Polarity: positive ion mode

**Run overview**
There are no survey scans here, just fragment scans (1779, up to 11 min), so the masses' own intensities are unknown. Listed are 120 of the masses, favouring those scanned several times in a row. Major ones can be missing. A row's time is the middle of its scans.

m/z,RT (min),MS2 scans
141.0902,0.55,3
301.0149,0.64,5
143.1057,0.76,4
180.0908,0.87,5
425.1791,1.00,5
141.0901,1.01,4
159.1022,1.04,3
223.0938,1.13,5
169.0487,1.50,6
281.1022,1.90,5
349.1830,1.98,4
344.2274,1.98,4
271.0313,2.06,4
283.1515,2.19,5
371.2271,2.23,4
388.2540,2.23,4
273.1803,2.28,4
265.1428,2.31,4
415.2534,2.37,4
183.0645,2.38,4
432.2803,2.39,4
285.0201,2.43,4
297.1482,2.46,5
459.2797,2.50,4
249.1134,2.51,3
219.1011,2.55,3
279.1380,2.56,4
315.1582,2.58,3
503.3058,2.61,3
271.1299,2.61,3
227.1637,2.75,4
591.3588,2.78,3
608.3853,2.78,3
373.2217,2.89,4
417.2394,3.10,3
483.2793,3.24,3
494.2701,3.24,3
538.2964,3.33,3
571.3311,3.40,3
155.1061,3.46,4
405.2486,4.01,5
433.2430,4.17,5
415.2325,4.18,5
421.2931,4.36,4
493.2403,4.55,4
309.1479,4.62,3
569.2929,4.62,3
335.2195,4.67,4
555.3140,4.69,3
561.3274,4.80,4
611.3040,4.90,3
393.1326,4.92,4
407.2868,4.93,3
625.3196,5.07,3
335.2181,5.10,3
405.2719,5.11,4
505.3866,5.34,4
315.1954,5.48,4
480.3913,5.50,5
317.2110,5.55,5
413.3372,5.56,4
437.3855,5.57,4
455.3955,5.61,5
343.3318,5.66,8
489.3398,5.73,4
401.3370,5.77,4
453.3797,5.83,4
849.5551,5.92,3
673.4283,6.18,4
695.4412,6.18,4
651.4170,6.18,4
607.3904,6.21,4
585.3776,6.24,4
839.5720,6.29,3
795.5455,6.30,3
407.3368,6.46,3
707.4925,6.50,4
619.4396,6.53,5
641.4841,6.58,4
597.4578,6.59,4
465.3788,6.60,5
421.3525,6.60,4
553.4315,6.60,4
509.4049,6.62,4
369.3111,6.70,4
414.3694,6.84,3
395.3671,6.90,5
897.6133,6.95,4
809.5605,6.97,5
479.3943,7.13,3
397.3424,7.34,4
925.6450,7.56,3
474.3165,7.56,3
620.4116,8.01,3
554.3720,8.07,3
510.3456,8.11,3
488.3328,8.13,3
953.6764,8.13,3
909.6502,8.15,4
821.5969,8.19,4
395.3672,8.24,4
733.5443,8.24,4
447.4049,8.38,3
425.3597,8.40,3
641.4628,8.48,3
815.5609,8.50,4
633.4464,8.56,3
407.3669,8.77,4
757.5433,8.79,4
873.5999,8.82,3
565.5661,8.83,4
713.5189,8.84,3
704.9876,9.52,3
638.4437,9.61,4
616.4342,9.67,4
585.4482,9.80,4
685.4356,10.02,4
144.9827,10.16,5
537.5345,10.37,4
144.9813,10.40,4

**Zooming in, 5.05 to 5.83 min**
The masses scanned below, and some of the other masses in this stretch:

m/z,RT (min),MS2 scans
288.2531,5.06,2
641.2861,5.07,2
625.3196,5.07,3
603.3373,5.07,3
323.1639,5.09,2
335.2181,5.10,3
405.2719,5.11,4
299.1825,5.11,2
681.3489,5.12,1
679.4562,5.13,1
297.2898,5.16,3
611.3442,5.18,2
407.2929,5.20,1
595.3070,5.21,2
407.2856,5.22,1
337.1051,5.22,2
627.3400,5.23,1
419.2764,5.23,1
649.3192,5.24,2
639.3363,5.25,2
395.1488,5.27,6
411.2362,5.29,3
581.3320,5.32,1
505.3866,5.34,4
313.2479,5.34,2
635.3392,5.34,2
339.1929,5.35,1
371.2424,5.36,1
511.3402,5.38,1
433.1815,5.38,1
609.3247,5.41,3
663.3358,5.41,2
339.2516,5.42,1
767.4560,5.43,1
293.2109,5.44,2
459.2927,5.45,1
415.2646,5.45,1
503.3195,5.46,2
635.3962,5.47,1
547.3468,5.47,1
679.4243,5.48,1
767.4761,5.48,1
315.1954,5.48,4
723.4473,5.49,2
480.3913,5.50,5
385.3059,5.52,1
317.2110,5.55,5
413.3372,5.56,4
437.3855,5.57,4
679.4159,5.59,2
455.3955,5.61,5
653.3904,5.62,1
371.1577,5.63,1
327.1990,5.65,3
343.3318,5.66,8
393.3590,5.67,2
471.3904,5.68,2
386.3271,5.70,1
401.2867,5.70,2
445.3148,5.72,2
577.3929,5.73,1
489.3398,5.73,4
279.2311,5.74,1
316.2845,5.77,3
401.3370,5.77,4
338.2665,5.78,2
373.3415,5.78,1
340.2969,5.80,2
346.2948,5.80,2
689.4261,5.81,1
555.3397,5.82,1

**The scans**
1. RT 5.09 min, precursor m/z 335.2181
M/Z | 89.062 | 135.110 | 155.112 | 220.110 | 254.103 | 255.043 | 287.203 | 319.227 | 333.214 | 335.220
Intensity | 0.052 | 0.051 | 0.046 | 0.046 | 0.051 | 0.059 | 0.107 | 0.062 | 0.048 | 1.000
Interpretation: Tentative composition C18H32NaO4+. This scan alone may not settle the call.

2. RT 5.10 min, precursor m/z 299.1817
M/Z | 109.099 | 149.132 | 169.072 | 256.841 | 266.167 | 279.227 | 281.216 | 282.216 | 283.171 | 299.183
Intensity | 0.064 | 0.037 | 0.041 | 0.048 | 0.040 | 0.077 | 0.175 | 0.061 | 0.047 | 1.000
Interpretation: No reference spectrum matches. No formula scored well. Fragments with one fitting formula: 169.072 C6H9N4O2+, 149.132 C11H17+.

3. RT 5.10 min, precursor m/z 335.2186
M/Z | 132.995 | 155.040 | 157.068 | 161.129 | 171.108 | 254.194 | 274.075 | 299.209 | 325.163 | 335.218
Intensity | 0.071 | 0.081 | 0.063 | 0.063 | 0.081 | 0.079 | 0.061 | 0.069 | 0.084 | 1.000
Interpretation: Tentative composition C18H32NaO4+. This scan alone may not settle the call.

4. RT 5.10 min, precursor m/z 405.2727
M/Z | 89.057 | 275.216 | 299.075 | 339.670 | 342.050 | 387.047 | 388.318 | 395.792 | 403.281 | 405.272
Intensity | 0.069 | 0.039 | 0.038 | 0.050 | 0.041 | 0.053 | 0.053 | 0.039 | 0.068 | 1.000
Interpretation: Tentative composition C21H38N2NaO4+. Another ion of the same compound would help confirm this.

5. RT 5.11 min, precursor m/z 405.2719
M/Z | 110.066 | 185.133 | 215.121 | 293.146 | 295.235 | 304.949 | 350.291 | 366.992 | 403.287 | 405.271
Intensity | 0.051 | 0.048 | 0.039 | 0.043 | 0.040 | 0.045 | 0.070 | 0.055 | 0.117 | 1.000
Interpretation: Tentative composition C21H38N2NaO4+. Another ion of the same compound would help confirm this.

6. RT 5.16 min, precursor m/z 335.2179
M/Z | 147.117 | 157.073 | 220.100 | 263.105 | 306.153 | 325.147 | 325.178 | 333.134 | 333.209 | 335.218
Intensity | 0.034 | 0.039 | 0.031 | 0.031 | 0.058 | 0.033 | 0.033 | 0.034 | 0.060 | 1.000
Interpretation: Tentative composition C18H32NaO4+. This scan alone may not settle the call.

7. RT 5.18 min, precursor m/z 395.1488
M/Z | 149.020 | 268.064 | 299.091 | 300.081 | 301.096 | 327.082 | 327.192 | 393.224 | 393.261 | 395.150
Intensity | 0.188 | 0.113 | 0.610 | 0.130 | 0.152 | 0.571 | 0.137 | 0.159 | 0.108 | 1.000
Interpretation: Tentative composition C23H23O6+.

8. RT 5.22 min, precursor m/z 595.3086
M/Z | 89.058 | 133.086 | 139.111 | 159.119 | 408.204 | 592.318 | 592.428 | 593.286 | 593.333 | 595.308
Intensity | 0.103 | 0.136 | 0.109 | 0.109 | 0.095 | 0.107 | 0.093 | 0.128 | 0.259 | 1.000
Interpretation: Tentative composition C30H44N4NaO7+. Another ion of the same compound would help confirm this.
Fragment ions:
595.308 = C30H44N4NaO7+ (precursor)
139.111 = C9H15O+

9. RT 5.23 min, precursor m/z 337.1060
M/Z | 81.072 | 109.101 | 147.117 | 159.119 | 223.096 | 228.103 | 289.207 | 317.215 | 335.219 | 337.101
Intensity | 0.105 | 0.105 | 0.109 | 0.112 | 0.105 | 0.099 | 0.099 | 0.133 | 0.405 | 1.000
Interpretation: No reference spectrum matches. No formula scored well. Fragments with one fitting formula: 109.101 C8H13+.

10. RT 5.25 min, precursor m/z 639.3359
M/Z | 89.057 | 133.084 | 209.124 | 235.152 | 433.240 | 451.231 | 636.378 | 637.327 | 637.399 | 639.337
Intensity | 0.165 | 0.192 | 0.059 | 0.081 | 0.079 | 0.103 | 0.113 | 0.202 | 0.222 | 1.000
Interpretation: Tentative composition C31H52NaO12+. This scan alone may not settle the call.

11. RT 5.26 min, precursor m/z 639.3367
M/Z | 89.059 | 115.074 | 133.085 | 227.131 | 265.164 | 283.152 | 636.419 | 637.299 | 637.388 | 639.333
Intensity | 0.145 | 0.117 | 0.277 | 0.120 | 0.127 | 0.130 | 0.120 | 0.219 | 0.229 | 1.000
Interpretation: Tentative composition C31H52NaO12+. This scan alone may not settle the call.

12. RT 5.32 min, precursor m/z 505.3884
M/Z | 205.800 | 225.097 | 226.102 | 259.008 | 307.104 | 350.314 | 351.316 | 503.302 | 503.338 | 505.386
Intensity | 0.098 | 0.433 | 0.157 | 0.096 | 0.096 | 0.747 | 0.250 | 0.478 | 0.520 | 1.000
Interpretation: Tentative composition C31H53O5+. This scan alone may not settle the call. Much of the strong signal is not assigned to this ion.

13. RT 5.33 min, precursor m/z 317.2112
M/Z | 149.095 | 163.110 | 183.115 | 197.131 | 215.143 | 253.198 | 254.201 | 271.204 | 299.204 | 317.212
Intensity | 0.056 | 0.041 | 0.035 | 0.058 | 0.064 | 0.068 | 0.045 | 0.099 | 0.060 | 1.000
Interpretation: The ion is C20H29O3+.

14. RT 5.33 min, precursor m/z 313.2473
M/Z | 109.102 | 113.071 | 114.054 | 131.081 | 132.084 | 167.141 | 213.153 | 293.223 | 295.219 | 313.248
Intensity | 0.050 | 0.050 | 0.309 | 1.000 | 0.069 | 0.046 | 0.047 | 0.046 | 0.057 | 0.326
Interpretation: Tentative composition C17H33N2O3+. This scan alone may not settle the call.
Fragment ions:
313.248 = C17H33N2O3+ (precursor)
131.081 = C5H11N2O2+
114.054 = C5H8NO2+
113.071 = C5H9N2O+
109.102 = C8H13+

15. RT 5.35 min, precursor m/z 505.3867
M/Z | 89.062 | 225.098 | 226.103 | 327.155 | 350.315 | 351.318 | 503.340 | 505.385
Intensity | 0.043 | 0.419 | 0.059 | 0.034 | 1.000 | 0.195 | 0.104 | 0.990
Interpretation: Tentative composition C31H53O5+. This scan alone may not settle the call.

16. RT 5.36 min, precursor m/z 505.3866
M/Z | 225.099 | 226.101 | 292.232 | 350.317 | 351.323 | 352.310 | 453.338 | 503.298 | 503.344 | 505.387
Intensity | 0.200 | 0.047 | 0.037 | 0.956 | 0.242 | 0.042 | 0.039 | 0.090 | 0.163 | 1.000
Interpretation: Tentative composition C31H53O5+. This scan alone may not settle the call.

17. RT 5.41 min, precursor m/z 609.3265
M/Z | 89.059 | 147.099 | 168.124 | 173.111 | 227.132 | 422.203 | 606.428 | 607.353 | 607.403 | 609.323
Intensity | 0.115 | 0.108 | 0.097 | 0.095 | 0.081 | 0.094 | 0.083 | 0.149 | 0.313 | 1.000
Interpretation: Tentative composition C30H50NaO11+. Another ion of the same compound would help confirm this.

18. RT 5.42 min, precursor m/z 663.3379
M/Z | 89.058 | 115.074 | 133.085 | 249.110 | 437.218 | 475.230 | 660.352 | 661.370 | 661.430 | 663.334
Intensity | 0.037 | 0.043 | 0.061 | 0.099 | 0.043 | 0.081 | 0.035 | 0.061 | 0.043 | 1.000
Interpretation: Tentative composition C33H52NaO12+. This scan alone may not settle the call.

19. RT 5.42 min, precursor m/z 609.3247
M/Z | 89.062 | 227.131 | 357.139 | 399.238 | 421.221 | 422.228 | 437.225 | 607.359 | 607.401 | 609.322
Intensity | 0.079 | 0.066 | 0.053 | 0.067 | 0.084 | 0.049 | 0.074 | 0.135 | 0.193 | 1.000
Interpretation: Tentative composition C30H50NaO11+. Another ion of the same compound would help confirm this.

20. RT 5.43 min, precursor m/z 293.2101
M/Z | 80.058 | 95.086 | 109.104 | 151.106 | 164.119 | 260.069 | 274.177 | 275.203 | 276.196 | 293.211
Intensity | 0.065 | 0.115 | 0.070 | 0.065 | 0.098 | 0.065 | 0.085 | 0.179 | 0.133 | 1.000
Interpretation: The ion is C18H29O3+. This scan alone may not settle the call.

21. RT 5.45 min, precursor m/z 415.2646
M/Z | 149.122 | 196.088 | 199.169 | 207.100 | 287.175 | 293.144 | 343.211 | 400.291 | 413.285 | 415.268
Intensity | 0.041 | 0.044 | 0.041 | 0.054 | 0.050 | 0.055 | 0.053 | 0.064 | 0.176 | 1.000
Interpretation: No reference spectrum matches. No formula scored well.

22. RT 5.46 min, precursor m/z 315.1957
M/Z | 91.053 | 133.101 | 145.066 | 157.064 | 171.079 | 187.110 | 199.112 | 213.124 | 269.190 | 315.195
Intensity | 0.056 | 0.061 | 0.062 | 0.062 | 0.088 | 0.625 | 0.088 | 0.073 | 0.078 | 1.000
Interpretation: The ion is C20H27O3+.

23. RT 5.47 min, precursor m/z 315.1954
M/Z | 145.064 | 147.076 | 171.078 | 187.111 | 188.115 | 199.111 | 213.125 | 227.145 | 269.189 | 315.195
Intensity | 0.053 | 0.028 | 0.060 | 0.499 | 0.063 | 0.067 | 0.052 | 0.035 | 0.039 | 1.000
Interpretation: Tentatively CC(C)c1ccc2c(c1)C(=O)CC1C(C)(C(=O)O)CCCC21C or a related isomer (C20H26O3, [M+H]+). This scan alone may not settle the call.
Fragment ions:
269.189 = C19H25O+ loss of CH2O2
199.111 = C14H15O+
187.111 = C13H15O+
145.064 = C10H9O+
Structure candidates for C20H26O3 [M+H]+, most likely first:
39% CC(C)c1ccc2c(c1)C(=O)CC1C(C)(C(=O)O)CCCC21C
8% CC(C)c1ccc2c(c1)C(=O)C(O)C1C(C)(C=O)CCCC21C
53% other

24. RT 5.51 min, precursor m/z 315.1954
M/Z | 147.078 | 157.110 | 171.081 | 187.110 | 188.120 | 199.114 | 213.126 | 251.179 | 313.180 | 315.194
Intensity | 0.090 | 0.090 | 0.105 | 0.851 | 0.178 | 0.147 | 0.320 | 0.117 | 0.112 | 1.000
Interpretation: The ion is C20H27O3+.

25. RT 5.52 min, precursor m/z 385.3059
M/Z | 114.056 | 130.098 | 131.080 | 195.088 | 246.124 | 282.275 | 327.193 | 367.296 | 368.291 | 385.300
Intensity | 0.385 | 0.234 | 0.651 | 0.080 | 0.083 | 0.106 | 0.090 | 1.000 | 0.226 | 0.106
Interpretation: Tentative composition C21H41N2O4+.
Fragment ions:
367.296 = C21H39N2O3+ loss of H2O
114.056 = C5H8NO2+

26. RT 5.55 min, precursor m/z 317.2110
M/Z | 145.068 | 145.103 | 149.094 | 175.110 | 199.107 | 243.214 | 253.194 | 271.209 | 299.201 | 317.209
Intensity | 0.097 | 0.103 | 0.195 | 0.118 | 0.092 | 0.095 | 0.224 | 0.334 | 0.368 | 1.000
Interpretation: The ion is C20H29O3+.

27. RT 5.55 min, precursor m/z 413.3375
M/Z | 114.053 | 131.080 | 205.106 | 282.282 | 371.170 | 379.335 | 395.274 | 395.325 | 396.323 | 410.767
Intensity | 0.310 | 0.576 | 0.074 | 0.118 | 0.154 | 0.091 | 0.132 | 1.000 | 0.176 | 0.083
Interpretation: Tentative composition C23H45N2O4+.

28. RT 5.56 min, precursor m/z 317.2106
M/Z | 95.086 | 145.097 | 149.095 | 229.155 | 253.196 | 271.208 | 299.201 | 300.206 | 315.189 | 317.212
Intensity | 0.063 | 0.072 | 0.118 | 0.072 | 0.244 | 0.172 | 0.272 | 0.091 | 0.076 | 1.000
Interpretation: C20H29O3+; most likely C20H28O3 as [M+H]+. No structure assigned.

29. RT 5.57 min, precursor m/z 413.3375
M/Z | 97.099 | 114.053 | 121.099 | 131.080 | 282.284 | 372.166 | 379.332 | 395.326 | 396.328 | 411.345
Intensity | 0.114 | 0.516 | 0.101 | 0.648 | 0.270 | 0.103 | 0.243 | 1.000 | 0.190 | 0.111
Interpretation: Tentative composition C23H45N2O4+.

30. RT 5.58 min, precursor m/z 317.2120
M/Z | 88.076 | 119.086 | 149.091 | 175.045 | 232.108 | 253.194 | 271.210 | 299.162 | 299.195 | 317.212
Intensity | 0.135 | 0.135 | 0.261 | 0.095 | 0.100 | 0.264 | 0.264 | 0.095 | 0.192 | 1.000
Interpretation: The ion is C20H29O3+. This scan alone may not settle the call.

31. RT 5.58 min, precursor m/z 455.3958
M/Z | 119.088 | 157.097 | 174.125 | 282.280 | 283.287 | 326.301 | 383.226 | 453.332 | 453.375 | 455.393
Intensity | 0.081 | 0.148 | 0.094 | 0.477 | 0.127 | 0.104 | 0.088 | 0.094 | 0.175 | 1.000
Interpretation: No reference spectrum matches. No formula scored well. Fragments with one fitting formula: 157.097 C7H13N2O2+.

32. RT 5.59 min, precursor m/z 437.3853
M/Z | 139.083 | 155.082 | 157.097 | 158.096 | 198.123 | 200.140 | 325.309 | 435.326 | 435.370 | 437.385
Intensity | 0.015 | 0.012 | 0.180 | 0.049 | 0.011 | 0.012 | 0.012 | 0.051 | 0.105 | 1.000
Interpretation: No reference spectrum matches. Tentative formulas, best first: C25H49N4O2+ 0.13. Fragments with one fitting formula: 158.096 C11H12N+.

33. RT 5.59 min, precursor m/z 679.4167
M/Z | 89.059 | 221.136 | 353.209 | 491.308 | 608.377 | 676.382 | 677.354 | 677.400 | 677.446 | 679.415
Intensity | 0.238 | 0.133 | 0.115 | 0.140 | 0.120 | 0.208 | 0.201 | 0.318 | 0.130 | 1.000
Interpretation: Tentative composition C39H60NaO8+. This scan alone may not settle the call.

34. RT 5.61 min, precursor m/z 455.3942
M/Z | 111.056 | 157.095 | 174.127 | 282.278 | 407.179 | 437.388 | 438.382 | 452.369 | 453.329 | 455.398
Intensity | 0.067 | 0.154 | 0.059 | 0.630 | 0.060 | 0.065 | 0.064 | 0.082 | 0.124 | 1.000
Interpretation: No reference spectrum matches. No formula scored well. Fragments with one fitting formula: 174.127 C12H16N+, 111.056 C5H7N2O+.

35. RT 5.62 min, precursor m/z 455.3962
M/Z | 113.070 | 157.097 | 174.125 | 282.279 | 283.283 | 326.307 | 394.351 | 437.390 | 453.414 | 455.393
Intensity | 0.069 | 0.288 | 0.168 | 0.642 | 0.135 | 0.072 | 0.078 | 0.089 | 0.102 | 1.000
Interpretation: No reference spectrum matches. Tentative formulas, best first: C25H51N4O3+ 0.68. Top candidate: [M+H]+ of C25H50N4O3. Assuming C25H51N4O3+: assigned product ions: 282.279 C18H36NO+, 157.097 C7H13N2O2+, 113.070 C5H9N2O+.

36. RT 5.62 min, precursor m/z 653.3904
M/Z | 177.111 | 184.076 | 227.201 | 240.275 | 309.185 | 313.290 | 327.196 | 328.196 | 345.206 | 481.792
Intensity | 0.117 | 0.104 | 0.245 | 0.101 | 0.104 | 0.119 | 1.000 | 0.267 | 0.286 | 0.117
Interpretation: Tentative composition C35H57O11+.
Fragment ions:
345.206 = C21H29O4+
327.196 = C21H27O3+
309.185 = C21H25O2+
227.201 = C14H27O2+

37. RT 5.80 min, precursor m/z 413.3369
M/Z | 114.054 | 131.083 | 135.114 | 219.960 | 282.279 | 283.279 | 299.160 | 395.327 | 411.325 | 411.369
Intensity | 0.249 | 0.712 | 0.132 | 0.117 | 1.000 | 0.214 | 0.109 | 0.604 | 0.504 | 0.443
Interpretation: Tentative composition C23H45N2O4+.

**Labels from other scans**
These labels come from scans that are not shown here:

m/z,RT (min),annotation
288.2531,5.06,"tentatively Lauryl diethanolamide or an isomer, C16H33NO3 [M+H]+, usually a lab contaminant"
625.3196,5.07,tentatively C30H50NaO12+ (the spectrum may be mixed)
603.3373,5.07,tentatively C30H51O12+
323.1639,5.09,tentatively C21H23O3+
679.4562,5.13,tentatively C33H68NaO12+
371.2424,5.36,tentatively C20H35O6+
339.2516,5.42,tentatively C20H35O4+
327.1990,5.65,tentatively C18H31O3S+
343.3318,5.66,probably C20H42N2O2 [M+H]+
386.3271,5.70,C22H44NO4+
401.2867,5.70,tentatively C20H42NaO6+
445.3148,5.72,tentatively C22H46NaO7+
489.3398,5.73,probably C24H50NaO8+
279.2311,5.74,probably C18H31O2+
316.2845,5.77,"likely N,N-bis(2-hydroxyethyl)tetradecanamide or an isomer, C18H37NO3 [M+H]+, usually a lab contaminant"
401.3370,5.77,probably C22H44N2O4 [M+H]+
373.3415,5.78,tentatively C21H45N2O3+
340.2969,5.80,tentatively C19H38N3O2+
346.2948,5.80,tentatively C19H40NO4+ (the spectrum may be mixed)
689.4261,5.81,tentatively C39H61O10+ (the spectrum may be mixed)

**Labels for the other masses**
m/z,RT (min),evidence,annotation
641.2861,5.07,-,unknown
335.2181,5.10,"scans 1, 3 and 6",tentatively C18H32NaO4+
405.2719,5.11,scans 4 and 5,tentatively C21H38N2NaO4+
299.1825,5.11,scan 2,unknown
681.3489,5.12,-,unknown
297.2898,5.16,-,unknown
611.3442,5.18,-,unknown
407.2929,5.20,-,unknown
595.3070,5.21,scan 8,tentatively C30H44N4NaO7+
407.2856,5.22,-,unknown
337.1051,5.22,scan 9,unknown
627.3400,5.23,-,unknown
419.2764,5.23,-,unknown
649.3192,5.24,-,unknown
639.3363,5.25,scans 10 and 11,tentatively C31H52NaO12+
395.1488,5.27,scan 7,tentatively C23H23O6+
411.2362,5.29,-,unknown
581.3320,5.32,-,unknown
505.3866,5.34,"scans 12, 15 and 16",tentatively C31H53O5+ (the spectrum may be mixed)
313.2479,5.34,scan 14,tentatively C17H33N2O3+
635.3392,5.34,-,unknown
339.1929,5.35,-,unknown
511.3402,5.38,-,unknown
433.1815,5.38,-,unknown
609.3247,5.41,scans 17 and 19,tentatively C30H50NaO11+
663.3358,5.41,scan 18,tentatively C33H52NaO12+
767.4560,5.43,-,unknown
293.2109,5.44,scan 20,probably C18H29O3+
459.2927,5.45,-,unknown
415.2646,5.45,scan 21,unknown
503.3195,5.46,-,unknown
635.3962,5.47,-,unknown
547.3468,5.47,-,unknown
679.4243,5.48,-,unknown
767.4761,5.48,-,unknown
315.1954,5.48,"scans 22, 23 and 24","tentatively CC(C)c1ccc2c(c1)C(=O)CC1C(C)(C(=O)O)CCCC21C or an isomer, C20H26O3 [M+H]+"
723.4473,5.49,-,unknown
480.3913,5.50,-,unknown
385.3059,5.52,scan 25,tentatively C21H41N2O4+
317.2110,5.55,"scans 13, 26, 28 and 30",probably C20H28O3 [M+H]+
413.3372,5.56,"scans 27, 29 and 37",tentatively C23H45N2O4+
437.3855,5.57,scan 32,unknown
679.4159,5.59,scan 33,tentatively C39H60NaO8+
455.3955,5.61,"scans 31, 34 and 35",unknown
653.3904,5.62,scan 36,tentatively C35H57O11+
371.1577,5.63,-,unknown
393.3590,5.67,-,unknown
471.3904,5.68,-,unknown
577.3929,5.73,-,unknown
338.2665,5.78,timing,"probably [M+Na]+ of the molecule that gives 316.2845 (likely N,N-bis(2-hydroxyethyl)tetradecanamide or an isomer), usually a lab contaminant"
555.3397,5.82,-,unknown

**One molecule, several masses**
- At 5.77 min, 2 masses probably come from one molecule, likely N,N-bis(2-hydroxyethyl)tetradecanamide or an isomer (C18H37NO3), usually a lab contaminant: 316.2845 [M+H]+ and 338.2665 [M+Na]+.